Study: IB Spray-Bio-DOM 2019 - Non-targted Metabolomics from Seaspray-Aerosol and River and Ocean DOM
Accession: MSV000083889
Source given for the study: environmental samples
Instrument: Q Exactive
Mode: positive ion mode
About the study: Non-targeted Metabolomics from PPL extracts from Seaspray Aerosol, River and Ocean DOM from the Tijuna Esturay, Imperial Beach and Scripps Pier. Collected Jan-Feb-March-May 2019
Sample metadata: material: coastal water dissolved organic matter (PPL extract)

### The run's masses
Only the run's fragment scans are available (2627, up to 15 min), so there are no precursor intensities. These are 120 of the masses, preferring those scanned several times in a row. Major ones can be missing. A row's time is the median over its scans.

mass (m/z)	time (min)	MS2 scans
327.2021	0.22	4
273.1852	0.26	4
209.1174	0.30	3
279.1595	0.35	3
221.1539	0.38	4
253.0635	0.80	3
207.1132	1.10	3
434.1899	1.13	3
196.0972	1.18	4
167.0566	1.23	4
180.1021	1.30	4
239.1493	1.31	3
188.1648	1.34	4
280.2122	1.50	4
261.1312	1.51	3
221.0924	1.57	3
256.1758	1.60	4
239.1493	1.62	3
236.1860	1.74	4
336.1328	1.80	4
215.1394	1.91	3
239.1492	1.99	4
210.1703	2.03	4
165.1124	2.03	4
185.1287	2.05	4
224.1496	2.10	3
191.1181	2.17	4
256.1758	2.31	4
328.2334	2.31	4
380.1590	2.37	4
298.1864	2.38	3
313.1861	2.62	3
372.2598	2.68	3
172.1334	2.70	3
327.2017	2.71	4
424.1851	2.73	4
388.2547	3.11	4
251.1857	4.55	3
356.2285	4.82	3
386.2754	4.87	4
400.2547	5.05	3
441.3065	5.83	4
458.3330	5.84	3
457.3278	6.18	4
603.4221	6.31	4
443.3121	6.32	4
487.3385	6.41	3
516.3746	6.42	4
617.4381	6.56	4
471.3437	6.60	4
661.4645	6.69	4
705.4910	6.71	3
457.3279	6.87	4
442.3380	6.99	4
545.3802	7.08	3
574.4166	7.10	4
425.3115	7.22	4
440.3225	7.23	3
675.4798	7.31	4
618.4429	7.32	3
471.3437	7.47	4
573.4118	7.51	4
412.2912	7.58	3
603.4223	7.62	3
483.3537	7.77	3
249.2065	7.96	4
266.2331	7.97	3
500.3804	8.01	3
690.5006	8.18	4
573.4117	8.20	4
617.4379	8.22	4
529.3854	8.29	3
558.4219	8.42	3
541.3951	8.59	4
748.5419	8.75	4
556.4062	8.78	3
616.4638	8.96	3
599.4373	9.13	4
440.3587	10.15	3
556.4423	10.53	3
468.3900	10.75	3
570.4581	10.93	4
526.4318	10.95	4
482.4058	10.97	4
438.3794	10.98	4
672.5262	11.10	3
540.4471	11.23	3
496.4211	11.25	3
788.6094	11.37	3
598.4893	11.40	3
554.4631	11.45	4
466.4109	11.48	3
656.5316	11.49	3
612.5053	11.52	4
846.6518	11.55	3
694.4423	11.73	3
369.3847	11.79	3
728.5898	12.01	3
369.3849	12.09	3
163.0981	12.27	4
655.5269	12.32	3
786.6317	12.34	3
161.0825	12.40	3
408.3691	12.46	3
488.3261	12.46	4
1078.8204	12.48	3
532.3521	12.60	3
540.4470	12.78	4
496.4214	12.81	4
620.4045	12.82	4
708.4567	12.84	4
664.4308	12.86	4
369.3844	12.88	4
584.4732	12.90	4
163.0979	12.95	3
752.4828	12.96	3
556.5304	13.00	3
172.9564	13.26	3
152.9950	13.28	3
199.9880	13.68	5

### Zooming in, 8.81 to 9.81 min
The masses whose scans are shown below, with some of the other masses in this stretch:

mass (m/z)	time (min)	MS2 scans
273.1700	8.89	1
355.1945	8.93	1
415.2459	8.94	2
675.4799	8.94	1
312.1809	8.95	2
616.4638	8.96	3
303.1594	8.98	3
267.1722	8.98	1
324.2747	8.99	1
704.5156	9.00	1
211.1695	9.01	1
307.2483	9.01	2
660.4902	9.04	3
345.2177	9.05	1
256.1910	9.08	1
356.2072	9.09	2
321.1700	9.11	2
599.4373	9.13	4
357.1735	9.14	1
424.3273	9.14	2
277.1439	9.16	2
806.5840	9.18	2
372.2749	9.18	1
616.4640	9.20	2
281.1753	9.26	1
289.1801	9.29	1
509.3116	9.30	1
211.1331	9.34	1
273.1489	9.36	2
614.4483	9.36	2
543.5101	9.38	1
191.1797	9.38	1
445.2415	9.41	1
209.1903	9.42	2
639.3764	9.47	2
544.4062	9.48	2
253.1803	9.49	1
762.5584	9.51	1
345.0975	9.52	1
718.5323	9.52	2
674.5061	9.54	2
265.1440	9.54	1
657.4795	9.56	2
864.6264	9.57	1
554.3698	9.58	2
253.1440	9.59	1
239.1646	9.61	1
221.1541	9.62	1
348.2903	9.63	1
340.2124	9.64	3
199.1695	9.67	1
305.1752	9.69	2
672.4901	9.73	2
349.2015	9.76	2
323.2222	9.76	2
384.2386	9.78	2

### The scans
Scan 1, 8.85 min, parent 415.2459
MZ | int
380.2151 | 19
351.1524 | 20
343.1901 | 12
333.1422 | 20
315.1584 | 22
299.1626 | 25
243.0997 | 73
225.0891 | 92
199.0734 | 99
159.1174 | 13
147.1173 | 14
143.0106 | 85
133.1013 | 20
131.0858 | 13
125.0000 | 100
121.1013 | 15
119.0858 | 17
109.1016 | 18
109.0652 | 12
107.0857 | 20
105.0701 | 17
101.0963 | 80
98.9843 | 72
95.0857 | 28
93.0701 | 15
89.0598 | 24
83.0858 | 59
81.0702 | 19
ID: Fragments with one fitting formula: 159.1174 C12H15+, 147.1173 C11H15+, 131.0858 C10H11+, 121.1013 C9H13+, 119.0858 C9H11+, 109.1016 C8H13+, 109.0652 C7H9O+, 107.0857 C8H11+, 105.0701 C8H9+, 101.0963 C6H13O+, 95.0857 C7H11+, 93.0701 C7H9+, 89.0598 C4H9O2+, 83.0858 C6H11+, 81.0702 C6H9+.

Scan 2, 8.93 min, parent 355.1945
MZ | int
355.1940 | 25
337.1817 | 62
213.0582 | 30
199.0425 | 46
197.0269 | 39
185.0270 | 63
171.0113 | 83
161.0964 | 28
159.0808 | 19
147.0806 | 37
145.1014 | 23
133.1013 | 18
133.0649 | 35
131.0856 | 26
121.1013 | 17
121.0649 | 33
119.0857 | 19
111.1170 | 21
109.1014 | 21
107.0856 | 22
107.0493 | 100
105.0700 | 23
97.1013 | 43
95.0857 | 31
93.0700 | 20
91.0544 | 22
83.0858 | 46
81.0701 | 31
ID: Ion formula probably C19H31O4S+.
Annotated peaks:
m/z 81.0701 C6H9+
m/z 83.0858 C6H11+
m/z 91.0544 C7H7+
m/z 93.0700 C7H9+
m/z 95.0857 C7H11+
m/z 97.1013 C7H13+
m/z 105.0700 C8H9+
m/z 107.0493 C7H7O+
m/z 107.0856 C8H11+
m/z 109.1014 C8H13+
m/z 111.1170 C8H15+
m/z 119.0857 C9H11+
m/z 121.0649 C8H9O+
m/z 121.1013 C9H13+
m/z 131.0856 C10H11+
m/z 133.0649 C9H9O+
m/z 145.1014 C11H13+
m/z 147.0806 C10H11O+
m/z 159.0808 C11H11O+
m/z 161.0964 C11H13O+ loss of C8H18O3S
m/z 171.0113 C7H7O3S+ loss of C12H24O
m/z 185.0270 C8H9O3S+ loss of C11H22O
m/z 197.0269 C9H9O3S+ loss of C10H22O
m/z 199.0425 C9H11O3S+ loss of C10H20O
m/z 213.0582 C10H13O3S+ loss of C9H18O
m/z 355.1940 C19H31O4S+ (precursor)

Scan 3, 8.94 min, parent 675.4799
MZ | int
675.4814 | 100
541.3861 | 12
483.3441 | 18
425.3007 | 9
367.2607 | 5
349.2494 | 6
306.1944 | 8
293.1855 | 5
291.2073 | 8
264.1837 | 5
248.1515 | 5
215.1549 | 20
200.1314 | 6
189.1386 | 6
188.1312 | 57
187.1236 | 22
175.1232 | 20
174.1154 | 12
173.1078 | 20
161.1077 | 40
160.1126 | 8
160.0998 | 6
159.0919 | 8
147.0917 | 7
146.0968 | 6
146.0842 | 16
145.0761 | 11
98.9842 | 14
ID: Formula candidates: C35H67N2O10+ 0.14. Fragments with one fitting formula: 173.1078 C11H13N2+, 161.1077 C10H13N2+, 160.1126 C11H14N+, 159.0919 C10H11N2+, 147.0917 C9H11N2+, 146.0968 C10H12N+, 145.0761 C9H9N2+.

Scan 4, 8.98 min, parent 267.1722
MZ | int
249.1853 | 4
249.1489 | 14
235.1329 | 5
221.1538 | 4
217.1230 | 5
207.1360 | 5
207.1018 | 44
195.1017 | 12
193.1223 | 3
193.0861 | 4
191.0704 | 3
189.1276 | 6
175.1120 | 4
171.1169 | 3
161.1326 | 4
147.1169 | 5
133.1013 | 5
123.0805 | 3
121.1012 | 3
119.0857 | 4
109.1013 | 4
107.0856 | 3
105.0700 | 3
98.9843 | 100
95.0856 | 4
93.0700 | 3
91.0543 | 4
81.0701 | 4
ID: Ion formula probably C12H28O4P+.
Annotated peaks:
m/z 91.0543 C7H7+
m/z 95.0856 C7H11+
m/z 98.9843 H4O4P+ loss of C12H24
m/z 119.0857 C9H11+
m/z 147.1169 C11H15+

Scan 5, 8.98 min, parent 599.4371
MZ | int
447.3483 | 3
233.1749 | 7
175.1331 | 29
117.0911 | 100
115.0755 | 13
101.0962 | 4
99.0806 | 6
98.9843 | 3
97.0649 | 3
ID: Tentatively PPG (10), CC(O)COC(C)COC(C)COC(C)COC(C)COC(C)COC(C)COC(C)COC(C)COC(C)CO (C30H62O11, [M+H]+). Class: Organooxygen compounds.
Ranked candidates for C30H62O11 [M+H]+:
PPG (10), CC(O)COC(C)COC(C)COC(C)COC(C)COC(C)COC(C)COC(C)COC(C)COC(C)CO: 51%
CC(O)COC(C)COC(C)COC(C)COC(C)COCC(C)OCC(C)OCC(C)OCC(C)OCC(C)O: 9%
something else: 40%
Annotated peaks:
m/z 99.0806 C6H11O+
m/z 115.0755 C6H11O2+
m/z 117.0911 C6H13O2+
m/z 175.1331 C9H19O3+
m/z 233.1749 C12H25O4+

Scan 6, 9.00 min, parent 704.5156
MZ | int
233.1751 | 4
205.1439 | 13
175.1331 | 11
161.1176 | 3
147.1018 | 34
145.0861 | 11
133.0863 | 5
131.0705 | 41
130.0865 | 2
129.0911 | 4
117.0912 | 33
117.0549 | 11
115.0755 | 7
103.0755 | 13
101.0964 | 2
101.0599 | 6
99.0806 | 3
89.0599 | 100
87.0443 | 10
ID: Ion C34H74NO13+, likely [M+NH4]+ of C34H70O13; structure open.
Annotated peaks:
m/z 87.0443 C4H7O2+
m/z 89.0599 C4H9O2+
m/z 101.0599 C5H9O2+
m/z 103.0755 C5H11O2+
m/z 115.0755 C6H11O2+
m/z 117.0549 C5H9O3+
m/z 117.0912 C6H13O2+
m/z 131.0705 C6H11O3+
m/z 145.0861 C7H13O3+
m/z 147.1018 C7H15O3+
m/z 175.1331 C9H19O3+
m/z 205.1439 C10H21O4+

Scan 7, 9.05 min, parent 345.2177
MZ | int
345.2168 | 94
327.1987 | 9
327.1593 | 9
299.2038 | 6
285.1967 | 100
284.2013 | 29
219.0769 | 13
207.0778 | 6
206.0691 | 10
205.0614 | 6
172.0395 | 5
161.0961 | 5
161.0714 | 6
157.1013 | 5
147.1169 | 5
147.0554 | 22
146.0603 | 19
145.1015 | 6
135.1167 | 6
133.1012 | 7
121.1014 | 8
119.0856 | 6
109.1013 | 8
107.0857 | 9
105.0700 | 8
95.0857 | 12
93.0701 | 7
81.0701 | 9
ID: Ion C20H29N2O3+, likely [M+H]+ of C20H28N2O3; structure open. This scan alone may not settle the call.
Annotated peaks:
m/z 81.0701 C6H9+
m/z 93.0701 C7H9+
m/z 95.0857 C7H11+
m/z 105.0700 C8H9+
m/z 107.0857 C8H11+
m/z 109.1013 C8H13+
m/z 119.0856 C9H11+
m/z 121.1014 C9H13+
m/z 135.1167 C10H15+
m/z 145.1015 C11H13+
m/z 146.0603 C9H8NO+ loss of C11H21NO2
m/z 147.0554 C8H7N2O+ loss of C12H22O2
m/z 147.1169 C11H15+ loss of C9H14N2O3
m/z 157.1013 C12H13+ loss of C8H16N2O3
m/z 161.0714 C9H9N2O+ loss of C11H20O2
m/z 161.0961 C11H13O+ loss of C9H16N2O2
m/z 172.0395 C10H6NO2+ loss of C10H23NO
m/z 205.0614 C10H9N2O3+ loss of C10H20
m/z 206.0691 C10H10N2O3+•
m/z 219.0769 C11H11N2O3+ loss of C9H18
m/z 284.2013 C19H26NO+ loss of CH3NO2
m/z 285.1967 C18H25N2O+ loss of C2H4O2
m/z 345.2168 C20H29N2O3+ (precursor)

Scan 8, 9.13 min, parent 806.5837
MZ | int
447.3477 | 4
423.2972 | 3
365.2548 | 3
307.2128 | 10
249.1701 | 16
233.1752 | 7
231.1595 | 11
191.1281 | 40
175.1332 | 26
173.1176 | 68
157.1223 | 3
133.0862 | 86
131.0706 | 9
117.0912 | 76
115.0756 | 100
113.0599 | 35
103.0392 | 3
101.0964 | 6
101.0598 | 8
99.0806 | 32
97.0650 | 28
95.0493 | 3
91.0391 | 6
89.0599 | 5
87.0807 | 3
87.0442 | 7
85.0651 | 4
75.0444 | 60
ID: Ion C39H84NO15+, likely [M+NH4]+ of C39H80O15; structure open.
Annotated peaks:
m/z 75.0444 C3H7O2+
m/z 87.0442 C4H7O2+
m/z 89.0599 C4H9O2+
m/z 91.0391 C3H7O3+
m/z 97.0650 C6H9O+
m/z 99.0806 C6H11O+
m/z 101.0598 C5H9O2+
m/z 101.0964 C6H13O+
m/z 113.0599 C6H9O2+
m/z 115.0756 C6H11O2+
m/z 117.0912 C6H13O2+
m/z 131.0706 C6H11O3+
m/z 173.1176 C9H17O3+
m/z 175.1332 C9H19O3+
m/z 191.1281 C9H19O4+
m/z 231.1595 C12H23O4+
m/z 233.1752 C12H25O4+
m/z 249.1701 C12H25O5+
m/z 307.2128 C15H31O6+

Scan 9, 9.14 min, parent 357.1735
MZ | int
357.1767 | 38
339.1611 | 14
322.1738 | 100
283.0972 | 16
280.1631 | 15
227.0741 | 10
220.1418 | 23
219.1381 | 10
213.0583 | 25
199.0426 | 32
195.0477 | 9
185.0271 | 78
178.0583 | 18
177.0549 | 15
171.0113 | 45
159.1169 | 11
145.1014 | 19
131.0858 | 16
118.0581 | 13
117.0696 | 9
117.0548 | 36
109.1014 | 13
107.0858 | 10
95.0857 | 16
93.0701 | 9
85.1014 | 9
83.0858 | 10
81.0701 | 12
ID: Ion C18H29O5S+, likely [M+H]+ of C18H28O5S; structure open.
Annotated peaks:
m/z 81.0701 C6H9+
m/z 83.0858 C6H11+
m/z 85.1014 C6H13+
m/z 93.0701 C7H9+
m/z 95.0857 C7H11+
m/z 107.0858 C8H11+
m/z 109.1014 C8H13+
m/z 117.0548 C5H9O3+
m/z 117.0696 C9H9+
m/z 131.0858 C10H11+
m/z 145.1014 C11H13+
m/z 159.1169 C12H15+ loss of C6H14O5S
m/z 171.0113 C7H7O3S+ loss of C11H22O2
m/z 177.0549 C10H9O3+
m/z 185.0271 C8H9O3S+ loss of C10H20O2
m/z 195.0477 C10H11O2S+ loss of C8H18O3
m/z 199.0426 C9H11O3S+ loss of C9H18O2
m/z 213.0583 C10H13O3S+ loss of C8H16O2
m/z 219.1381 C14H19O2+ loss of C4H10O3S
m/z 227.0741 C11H15O3S+ loss of C7H14O2
m/z 357.1767 C18H29O5S+ (precursor)

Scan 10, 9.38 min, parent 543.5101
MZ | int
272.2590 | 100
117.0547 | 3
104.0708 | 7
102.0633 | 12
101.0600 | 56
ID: Ion formula probably C32H67N2O4+.
Annotated peaks:
m/z 101.0600 C5H9O2+
m/z 104.0708 C4H10NO2+
m/z 272.2590 C16H34NO2+

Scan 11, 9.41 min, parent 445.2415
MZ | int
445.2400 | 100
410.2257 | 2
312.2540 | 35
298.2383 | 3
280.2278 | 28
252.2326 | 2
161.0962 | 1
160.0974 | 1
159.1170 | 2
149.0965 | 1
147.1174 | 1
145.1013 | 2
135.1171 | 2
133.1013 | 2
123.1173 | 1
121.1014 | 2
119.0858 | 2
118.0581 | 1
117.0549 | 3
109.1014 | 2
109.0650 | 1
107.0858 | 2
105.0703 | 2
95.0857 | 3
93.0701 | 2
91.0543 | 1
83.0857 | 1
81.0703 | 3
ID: Composition C20H38NaO9+; not identified further. This scan alone may not settle the call.

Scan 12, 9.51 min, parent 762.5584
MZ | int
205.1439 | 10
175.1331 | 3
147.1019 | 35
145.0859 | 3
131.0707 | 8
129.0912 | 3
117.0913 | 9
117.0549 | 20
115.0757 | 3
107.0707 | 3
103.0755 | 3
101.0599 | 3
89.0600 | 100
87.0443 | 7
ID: Fragments with one fitting formula: 147.1019 C7H15O3+, 131.0707 C6H11O3+, 117.0913 C6H13O2+, 117.0549 C5H9O3+, 89.0600 C4H9O2+, 87.0443 C4H7O2+.

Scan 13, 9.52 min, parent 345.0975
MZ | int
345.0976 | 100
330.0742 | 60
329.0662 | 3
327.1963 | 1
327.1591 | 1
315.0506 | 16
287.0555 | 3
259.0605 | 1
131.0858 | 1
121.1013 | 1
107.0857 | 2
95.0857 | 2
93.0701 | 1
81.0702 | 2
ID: Tentatively Pachypodol, COc1cc(O)c2c(=O)c(OC)c(-c3ccc(O)c(OC)c3)oc2c1 or a related isomer (C18H16O7, [M+H]+).
Ranked candidates for C18H16O7 [M+H]+:
Pachypodol, COc1cc(O)c2c(=O)c(OC)c(-c3ccc(O)c(OC)c3)oc2c1: 10%
Ayanin, COc1cc(O)c2c(=O)c(OC)c(-c3ccc(OC)c(O)c3)oc2c1: 6%
something else: 84%
Annotated peaks:
m/z 287.0555 C15H11O6+ loss of C3H6O
m/z 315.0506 C16H11O7+ loss of C2H6
m/z 329.0662 C17H13O7+ loss of CH4
m/z 330.0742 C17H14O7+•
m/z 345.0976 C18H17O7+ (precursor)

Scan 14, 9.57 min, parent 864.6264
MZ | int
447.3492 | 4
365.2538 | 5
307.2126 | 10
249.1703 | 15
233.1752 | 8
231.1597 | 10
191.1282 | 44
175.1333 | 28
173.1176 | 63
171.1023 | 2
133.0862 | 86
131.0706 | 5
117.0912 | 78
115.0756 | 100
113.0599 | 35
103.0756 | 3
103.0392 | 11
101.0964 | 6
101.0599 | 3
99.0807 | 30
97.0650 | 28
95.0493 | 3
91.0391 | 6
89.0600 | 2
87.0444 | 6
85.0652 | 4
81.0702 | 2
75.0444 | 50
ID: Ion C42H90NO16+, likely [M+NH4]+ of C42H86O16; structure open.
Annotated peaks:
m/z 75.0444 C3H7O2+
m/z 85.0652 C5H9O+
m/z 87.0444 C4H7O2+
m/z 91.0391 C3H7O3+
m/z 97.0650 C6H9O+
m/z 99.0807 C6H11O+
m/z 101.0964 C6H13O+
m/z 103.0392 C4H7O3+
m/z 113.0599 C6H9O2+
m/z 115.0756 C6H11O2+
m/z 117.0912 C6H13O2+
m/z 131.0706 C6H11O3+
m/z 173.1176 C9H17O3+
m/z 175.1333 C9H19O3+
m/z 191.1282 C9H19O4+
m/z 231.1597 C12H23O4+
m/z 233.1752 C12H25O4+
m/z 249.1703 C12H25O5+
m/z 307.2126 C15H31O6+
m/z 365.2538 C18H37O7+

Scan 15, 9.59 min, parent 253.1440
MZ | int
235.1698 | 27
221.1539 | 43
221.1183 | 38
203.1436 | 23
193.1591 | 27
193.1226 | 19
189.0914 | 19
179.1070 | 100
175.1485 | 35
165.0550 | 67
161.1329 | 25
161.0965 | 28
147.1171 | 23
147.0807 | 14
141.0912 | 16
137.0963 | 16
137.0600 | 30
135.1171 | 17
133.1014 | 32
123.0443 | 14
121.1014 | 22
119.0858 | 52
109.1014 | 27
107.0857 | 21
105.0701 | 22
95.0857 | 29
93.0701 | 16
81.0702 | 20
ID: Ion C14H21O4+, likely [M+H]+ of C14H20O4; structure open.
Annotated peaks:
m/z 81.0702 C6H9+ loss of C8H12O4
m/z 93.0701 C7H9+ loss of C7H12O4
m/z 95.0857 C7H11+ loss of C7H10O4
m/z 105.0701 C8H9+ loss of C6H12O4
m/z 107.0857 C8H11+ loss of C6H10O4
m/z 109.1014 C8H13+ loss of C6H8O4
m/z 119.0858 C9H11+ loss of C5H10O4
m/z 121.1014 C9H13+ loss of C5H8O4
m/z 123.0443 C7H7O2+ loss of C7H14O2
m/z 135.1171 C10H15+ loss of C4H6O4
m/z 137.0600 C8H9O2+ loss of C6H12O2
m/z 137.0963 C9H13O+ loss of C5H8O3
m/z 141.0912 C8H13O2+ loss of C6H8O2
m/z 147.0807 C10H11O+ loss of C4H10O3
m/z 147.1171 C11H15+ loss of C3H6O4
m/z 161.0965 C11H13O+ loss of C3H8O3
m/z 161.1329 C12H17+ loss of C2H4O4
m/z 165.0550 C9H9O3+ loss of C5H12O
m/z 175.1485 C13H19+ loss of CH2O4
m/z 179.1070 C11H15O2+ loss of C3H6O2
m/z 189.0914 C12H13O2+
m/z 193.1226 C12H17O2+ loss of C2H4O2
m/z 221.1183 C13H17O3+ loss of CH4O

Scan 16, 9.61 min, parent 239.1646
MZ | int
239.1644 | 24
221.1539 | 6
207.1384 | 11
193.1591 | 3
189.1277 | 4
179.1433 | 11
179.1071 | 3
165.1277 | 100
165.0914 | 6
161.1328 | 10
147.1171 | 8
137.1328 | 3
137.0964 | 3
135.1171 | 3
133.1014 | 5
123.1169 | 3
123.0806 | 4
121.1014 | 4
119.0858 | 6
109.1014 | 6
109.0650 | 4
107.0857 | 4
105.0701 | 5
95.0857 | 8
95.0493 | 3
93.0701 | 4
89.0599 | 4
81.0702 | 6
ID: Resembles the [M+H]+ spectrum of Methyl jasmonate (CCC=CCC1C(=O)CCC1CC(=O)OC, m/z 225.1485); the precursor differs by +CH2. So [M+H]+ of C14H22O3. Suggests one more CH2 (methylated form or homolog). The link is tentative.
Annotated peaks:
m/z 81.0702 C6H9+ loss of C8H14O3
m/z 93.0701 C7H9+ loss of C7H14O3
m/z 95.0493 C6H7O+ loss of C8H16O2
m/z 95.0857 C7H11+ loss of C7H12O3
m/z 105.0701 C8H9+ loss of C6H14O3
m/z 107.0857 C8H11+ loss of C6H12O3
m/z 109.0650 C7H9O+ loss of C7H14O2
m/z 109.1014 C8H13+ loss of C6H10O3
m/z 119.0858 C9H11+ loss of C5H12O3
m/z 121.1014 C9H13+ loss of C5H10O3
m/z 123.0806 C8H11O+ loss of C6H12O2
m/z 123.1169 C9H15+ loss of C5H8O3
m/z 135.1171 C10H15+ loss of C4H8O3
m/z 137.0964 C9H13O+ loss of C5H10O2
m/z 137.1328 C10H17+ loss of C4H6O3
m/z 147.1171 C11H15+ loss of C3H8O3
m/z 161.1328 C12H17+ loss of C2H6O3
m/z 165.0914 C10H13O2+ loss of C4H10O
m/z 165.1277 C11H17O+ loss of C3H6O2
m/z 179.1071 C11H15O2+ loss of C3H8O
m/z 179.1433 C12H19O+ loss of C2H4O2
m/z 189.1277 C13H17O+
m/z 207.1384 C13H19O2+ loss of CH4O
m/z 221.1539 C14H21O2+ loss of H2O
m/z 239.1644 C14H23O3+ (precursor)

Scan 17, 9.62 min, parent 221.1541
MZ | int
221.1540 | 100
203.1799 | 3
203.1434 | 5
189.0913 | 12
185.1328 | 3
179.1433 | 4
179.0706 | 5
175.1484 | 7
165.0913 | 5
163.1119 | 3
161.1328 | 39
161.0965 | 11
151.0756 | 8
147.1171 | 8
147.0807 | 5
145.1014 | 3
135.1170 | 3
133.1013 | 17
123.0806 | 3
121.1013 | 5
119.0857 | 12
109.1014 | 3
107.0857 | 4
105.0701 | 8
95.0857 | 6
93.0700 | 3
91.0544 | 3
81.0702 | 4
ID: Elutes with scan 16, and the two masses fit one molecule, C14H22O3, as [M+H]+ there and [M+H-H2O]+ here. The ion is then C14H21O2+.
Annotated peaks:
m/z 81.0702 C6H9+ loss of C8H12O2
m/z 91.0544 C7H7+ loss of C7H14O2
m/z 93.0700 C7H9+ loss of C7H12O2
m/z 95.0857 C7H11+ loss of C7H10O2
m/z 105.0701 C8H9+ loss of C6H12O2
m/z 107.0857 C8H11+ loss of C6H10O2
m/z 109.1014 C8H13+ loss of C6H8O2
m/z 119.0857 C9H11+ loss of C5H10O2
m/z 121.1013 C9H13+ loss of C5H8O2
m/z 123.0806 C8H11O+ loss of C6H10O
m/z 135.1170 C10H15+ loss of C4H6O2
m/z 145.1014 C11H13+ loss of C3H8O2
m/z 147.0807 C10H11O+ loss of C4H10O
m/z 147.1171 C11H15+ loss of C3H6O2
m/z 151.0756 C9H11O2+ loss of C5H10
m/z 161.0965 C11H13O+ loss of C3H8O
m/z 161.1328 C12H17+ loss of C2H4O2
m/z 163.1119 C11H15O+ loss of C3H6O
m/z 165.0913 C10H13O2+ loss of C4H8
m/z 175.1484 C13H19+ loss of CH2O2
m/z 179.1433 C12H19O+ loss of C2H2O
m/z 185.1328 C14H17+ loss of 2 H2O
m/z 203.1434 C14H19O+ loss of H2O
m/z 221.1540 C14H21O2+ (precursor)

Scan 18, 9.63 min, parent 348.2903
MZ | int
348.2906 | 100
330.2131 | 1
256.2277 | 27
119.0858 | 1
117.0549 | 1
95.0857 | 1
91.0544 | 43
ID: Composition C22H38NO2+; not identified further.
Annotated peaks:
m/z 91.0544 C7H7+
m/z 256.2277 C15H30NO2+ loss of C7H8
m/z 348.2906 C22H38NO2+ (precursor)

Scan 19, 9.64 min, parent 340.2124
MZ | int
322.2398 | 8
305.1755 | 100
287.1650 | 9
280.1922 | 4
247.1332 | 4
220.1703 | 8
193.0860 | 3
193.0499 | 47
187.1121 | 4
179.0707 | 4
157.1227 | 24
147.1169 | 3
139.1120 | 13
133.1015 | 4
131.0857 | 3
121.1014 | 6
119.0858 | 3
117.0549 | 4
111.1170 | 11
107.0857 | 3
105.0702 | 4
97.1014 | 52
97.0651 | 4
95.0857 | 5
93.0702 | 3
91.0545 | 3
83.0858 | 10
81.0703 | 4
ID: Ion C18H30NO5+, likely [M+NH4]+ of C18H26O5; structure open.
Annotated peaks:
m/z 81.0703 C6H9+
m/z 83.0858 C6H11+
m/z 95.0857 C7H11+
m/z 97.1014 C7H13+
m/z 111.1170 C8H15+
m/z 117.0549 C5H9O3+
m/z 121.1014 C9H13+
m/z 139.1120 C9H15O+
m/z 157.1227 C9H17O2+ loss of C9H13NO3
m/z 220.1703 C14H22NO+ loss of C4H8O4
m/z 287.1650 C18H23O3+ loss of 2 H2O + NH3
m/z 305.1755 C18H25O4+ loss of H2O + NH3

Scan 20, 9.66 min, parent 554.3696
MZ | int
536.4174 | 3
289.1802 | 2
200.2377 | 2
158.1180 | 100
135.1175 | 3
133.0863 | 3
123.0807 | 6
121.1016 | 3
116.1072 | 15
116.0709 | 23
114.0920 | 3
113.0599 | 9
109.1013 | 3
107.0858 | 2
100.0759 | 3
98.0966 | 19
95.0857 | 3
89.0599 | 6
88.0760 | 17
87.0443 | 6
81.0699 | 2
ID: Composition C30H52NO8+; not identified further. Class: Organooxygen compounds.
Annotated peaks:
m/z 87.0443 C4H7O2+
m/z 88.0760 C4H10NO+
m/z 98.0966 C6H12N+
m/z 113.0599 C6H9O2+
m/z 116.0709 C5H10NO2+
m/z 116.1072 C6H14NO+
m/z 123.0807 C8H11O+
m/z 158.1180 C8H16NO2+

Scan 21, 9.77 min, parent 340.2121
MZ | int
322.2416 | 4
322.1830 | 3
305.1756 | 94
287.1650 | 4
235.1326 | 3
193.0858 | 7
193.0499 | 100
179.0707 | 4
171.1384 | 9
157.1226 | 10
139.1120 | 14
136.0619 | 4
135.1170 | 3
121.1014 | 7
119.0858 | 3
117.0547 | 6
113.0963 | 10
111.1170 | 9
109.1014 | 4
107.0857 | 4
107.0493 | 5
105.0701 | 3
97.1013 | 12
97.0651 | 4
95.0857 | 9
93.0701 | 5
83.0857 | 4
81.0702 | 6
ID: Ion C18H30NO5+, likely [M+NH4]+ of C18H26O5; structure open.
Annotated peaks:
m/z 81.0702 C6H9+
m/z 93.0701 C7H9+
m/z 95.0857 C7H11+
m/z 97.1013 C7H13+
m/z 107.0493 C7H7O+
m/z 109.1014 C8H13+
m/z 111.1170 C8H15+
m/z 113.0963 C7H13O+
m/z 117.0547 C5H9O3+
m/z 121.1014 C9H13+
m/z 139.1120 C9H15O+
m/z 157.1226 C9H17O2+ loss of C9H13NO3
m/z 171.1384 C10H19O2+ loss of C8H11NO3
m/z 193.0858 C11H13O3+ loss of C7H17NO2
m/z 287.1650 C18H23O3+ loss of 2 H2O + NH3
m/z 305.1756 C18H25O4+ loss of H2O + NH3

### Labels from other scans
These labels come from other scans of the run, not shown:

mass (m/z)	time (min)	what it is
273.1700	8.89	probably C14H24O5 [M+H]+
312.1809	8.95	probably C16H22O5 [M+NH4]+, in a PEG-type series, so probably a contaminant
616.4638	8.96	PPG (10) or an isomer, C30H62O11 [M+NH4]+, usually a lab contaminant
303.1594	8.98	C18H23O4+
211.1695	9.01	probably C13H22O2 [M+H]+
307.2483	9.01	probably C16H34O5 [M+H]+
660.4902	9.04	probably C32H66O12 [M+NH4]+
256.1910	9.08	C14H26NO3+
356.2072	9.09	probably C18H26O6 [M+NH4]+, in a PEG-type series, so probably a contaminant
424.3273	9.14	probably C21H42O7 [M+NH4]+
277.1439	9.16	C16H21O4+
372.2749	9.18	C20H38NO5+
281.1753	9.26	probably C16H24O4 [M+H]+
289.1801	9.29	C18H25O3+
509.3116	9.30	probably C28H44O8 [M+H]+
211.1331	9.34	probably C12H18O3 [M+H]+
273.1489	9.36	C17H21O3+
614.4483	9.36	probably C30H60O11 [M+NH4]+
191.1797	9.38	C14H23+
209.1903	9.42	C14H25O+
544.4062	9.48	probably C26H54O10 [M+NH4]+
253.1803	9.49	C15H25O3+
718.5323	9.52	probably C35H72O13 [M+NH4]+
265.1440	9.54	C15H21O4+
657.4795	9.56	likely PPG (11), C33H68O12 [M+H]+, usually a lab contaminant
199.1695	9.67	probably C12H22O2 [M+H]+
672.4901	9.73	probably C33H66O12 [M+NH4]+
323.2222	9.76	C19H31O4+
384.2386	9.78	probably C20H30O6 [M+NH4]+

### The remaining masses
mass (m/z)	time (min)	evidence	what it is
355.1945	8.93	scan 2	tentatively C19H31O4S+
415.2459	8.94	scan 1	unknown
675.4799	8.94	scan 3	unknown
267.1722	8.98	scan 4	tentatively C12H28O4P+
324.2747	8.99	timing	probably [M+NH4]+ of the molecule that gives 307.2483 (C16H34O5)
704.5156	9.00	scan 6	probably C34H70O13 [M+NH4]+
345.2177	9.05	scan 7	probably C20H28N2O3 [M+H]+
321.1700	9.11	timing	probably [M+H-H2O]+ of the molecule that gives 356.2072 (C18H26O6), in a PEG-type series, so probably a contaminant
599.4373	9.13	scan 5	tentatively PPG (10), C30H62O11 [M+H]+, usually a lab contaminant
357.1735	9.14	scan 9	probably C18H28O5S [M+H]+
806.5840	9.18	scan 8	probably C39H80O15 [M+NH4]+
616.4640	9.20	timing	probably [M+NH4]+ of the molecule that gives 599.4373 (tentatively PPG (10)), usually a lab contaminant
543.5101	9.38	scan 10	tentatively C32H67N2O4+
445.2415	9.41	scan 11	probably C20H38NaO9+
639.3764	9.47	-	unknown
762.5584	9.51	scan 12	unknown
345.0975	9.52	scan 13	tentatively Pachypodol or an isomer, C18H16O7 [M+H]+
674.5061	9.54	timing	probably [M+NH4]+ of the molecule that gives 657.4795 (likely PPG (11)), usually a lab contaminant
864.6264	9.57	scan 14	probably C42H86O16 [M+NH4]+
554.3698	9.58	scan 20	C30H52NO8+
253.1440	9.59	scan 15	probably C14H20O4 [M+H]+
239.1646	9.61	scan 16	probably C14H22O3 [M+H]+
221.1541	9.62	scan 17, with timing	probably [M+H-H2O]+ of the molecule that gives 239.1646 (C14H22O3)
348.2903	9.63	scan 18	C22H38NO2+
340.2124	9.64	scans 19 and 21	probably C18H26O5 [M+NH4]+
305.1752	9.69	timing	probably [M+H-H2O]+ of the molecule that gives 340.2124 (C18H26O5)
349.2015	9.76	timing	probably [M+H-H2O]+ of the molecule that gives 384.2386 (C20H30O6)

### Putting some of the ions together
- At 9.01 min, 2 masses probably come from one molecule, C16H34O5: 307.2483 [M+H]+ and 324.2747 [M+NH4]+.
- At 9.09 min, 2 masses probably come from one molecule, C18H26O6, in a PEG-type series, so probably a contaminant: 356.2072 [M+NH4]+ and 321.1700 [M+H-H2O]+.
- At 9.13 min, 2 masses probably come from one molecule, tentatively PPG (10) (C30H62O11), usually a lab contaminant: 599.4373 [M+H]+ and 616.4640 [M+NH4]+.
- At 9.56 min, 2 masses probably come from one molecule, likely PPG (11) (C33H68O12), usually a lab contaminant: 657.4795 [M+H]+ and 674.5061 [M+NH4]+.
- At 9.61 min, 2 masses probably come from one molecule, C14H22O3: 239.1646 [M+H]+ and 221.1541 [M+H-H2O]+.
- At 9.64 min, 2 masses probably come from one molecule, C18H26O5: 340.2124 [M+NH4]+ and 305.1752 [M+H-H2O]+.
- At 9.78 min, 2 masses probably come from one molecule, C20H30O6: 384.2386 [M+NH4]+ and 349.2015 [M+H-H2O]+.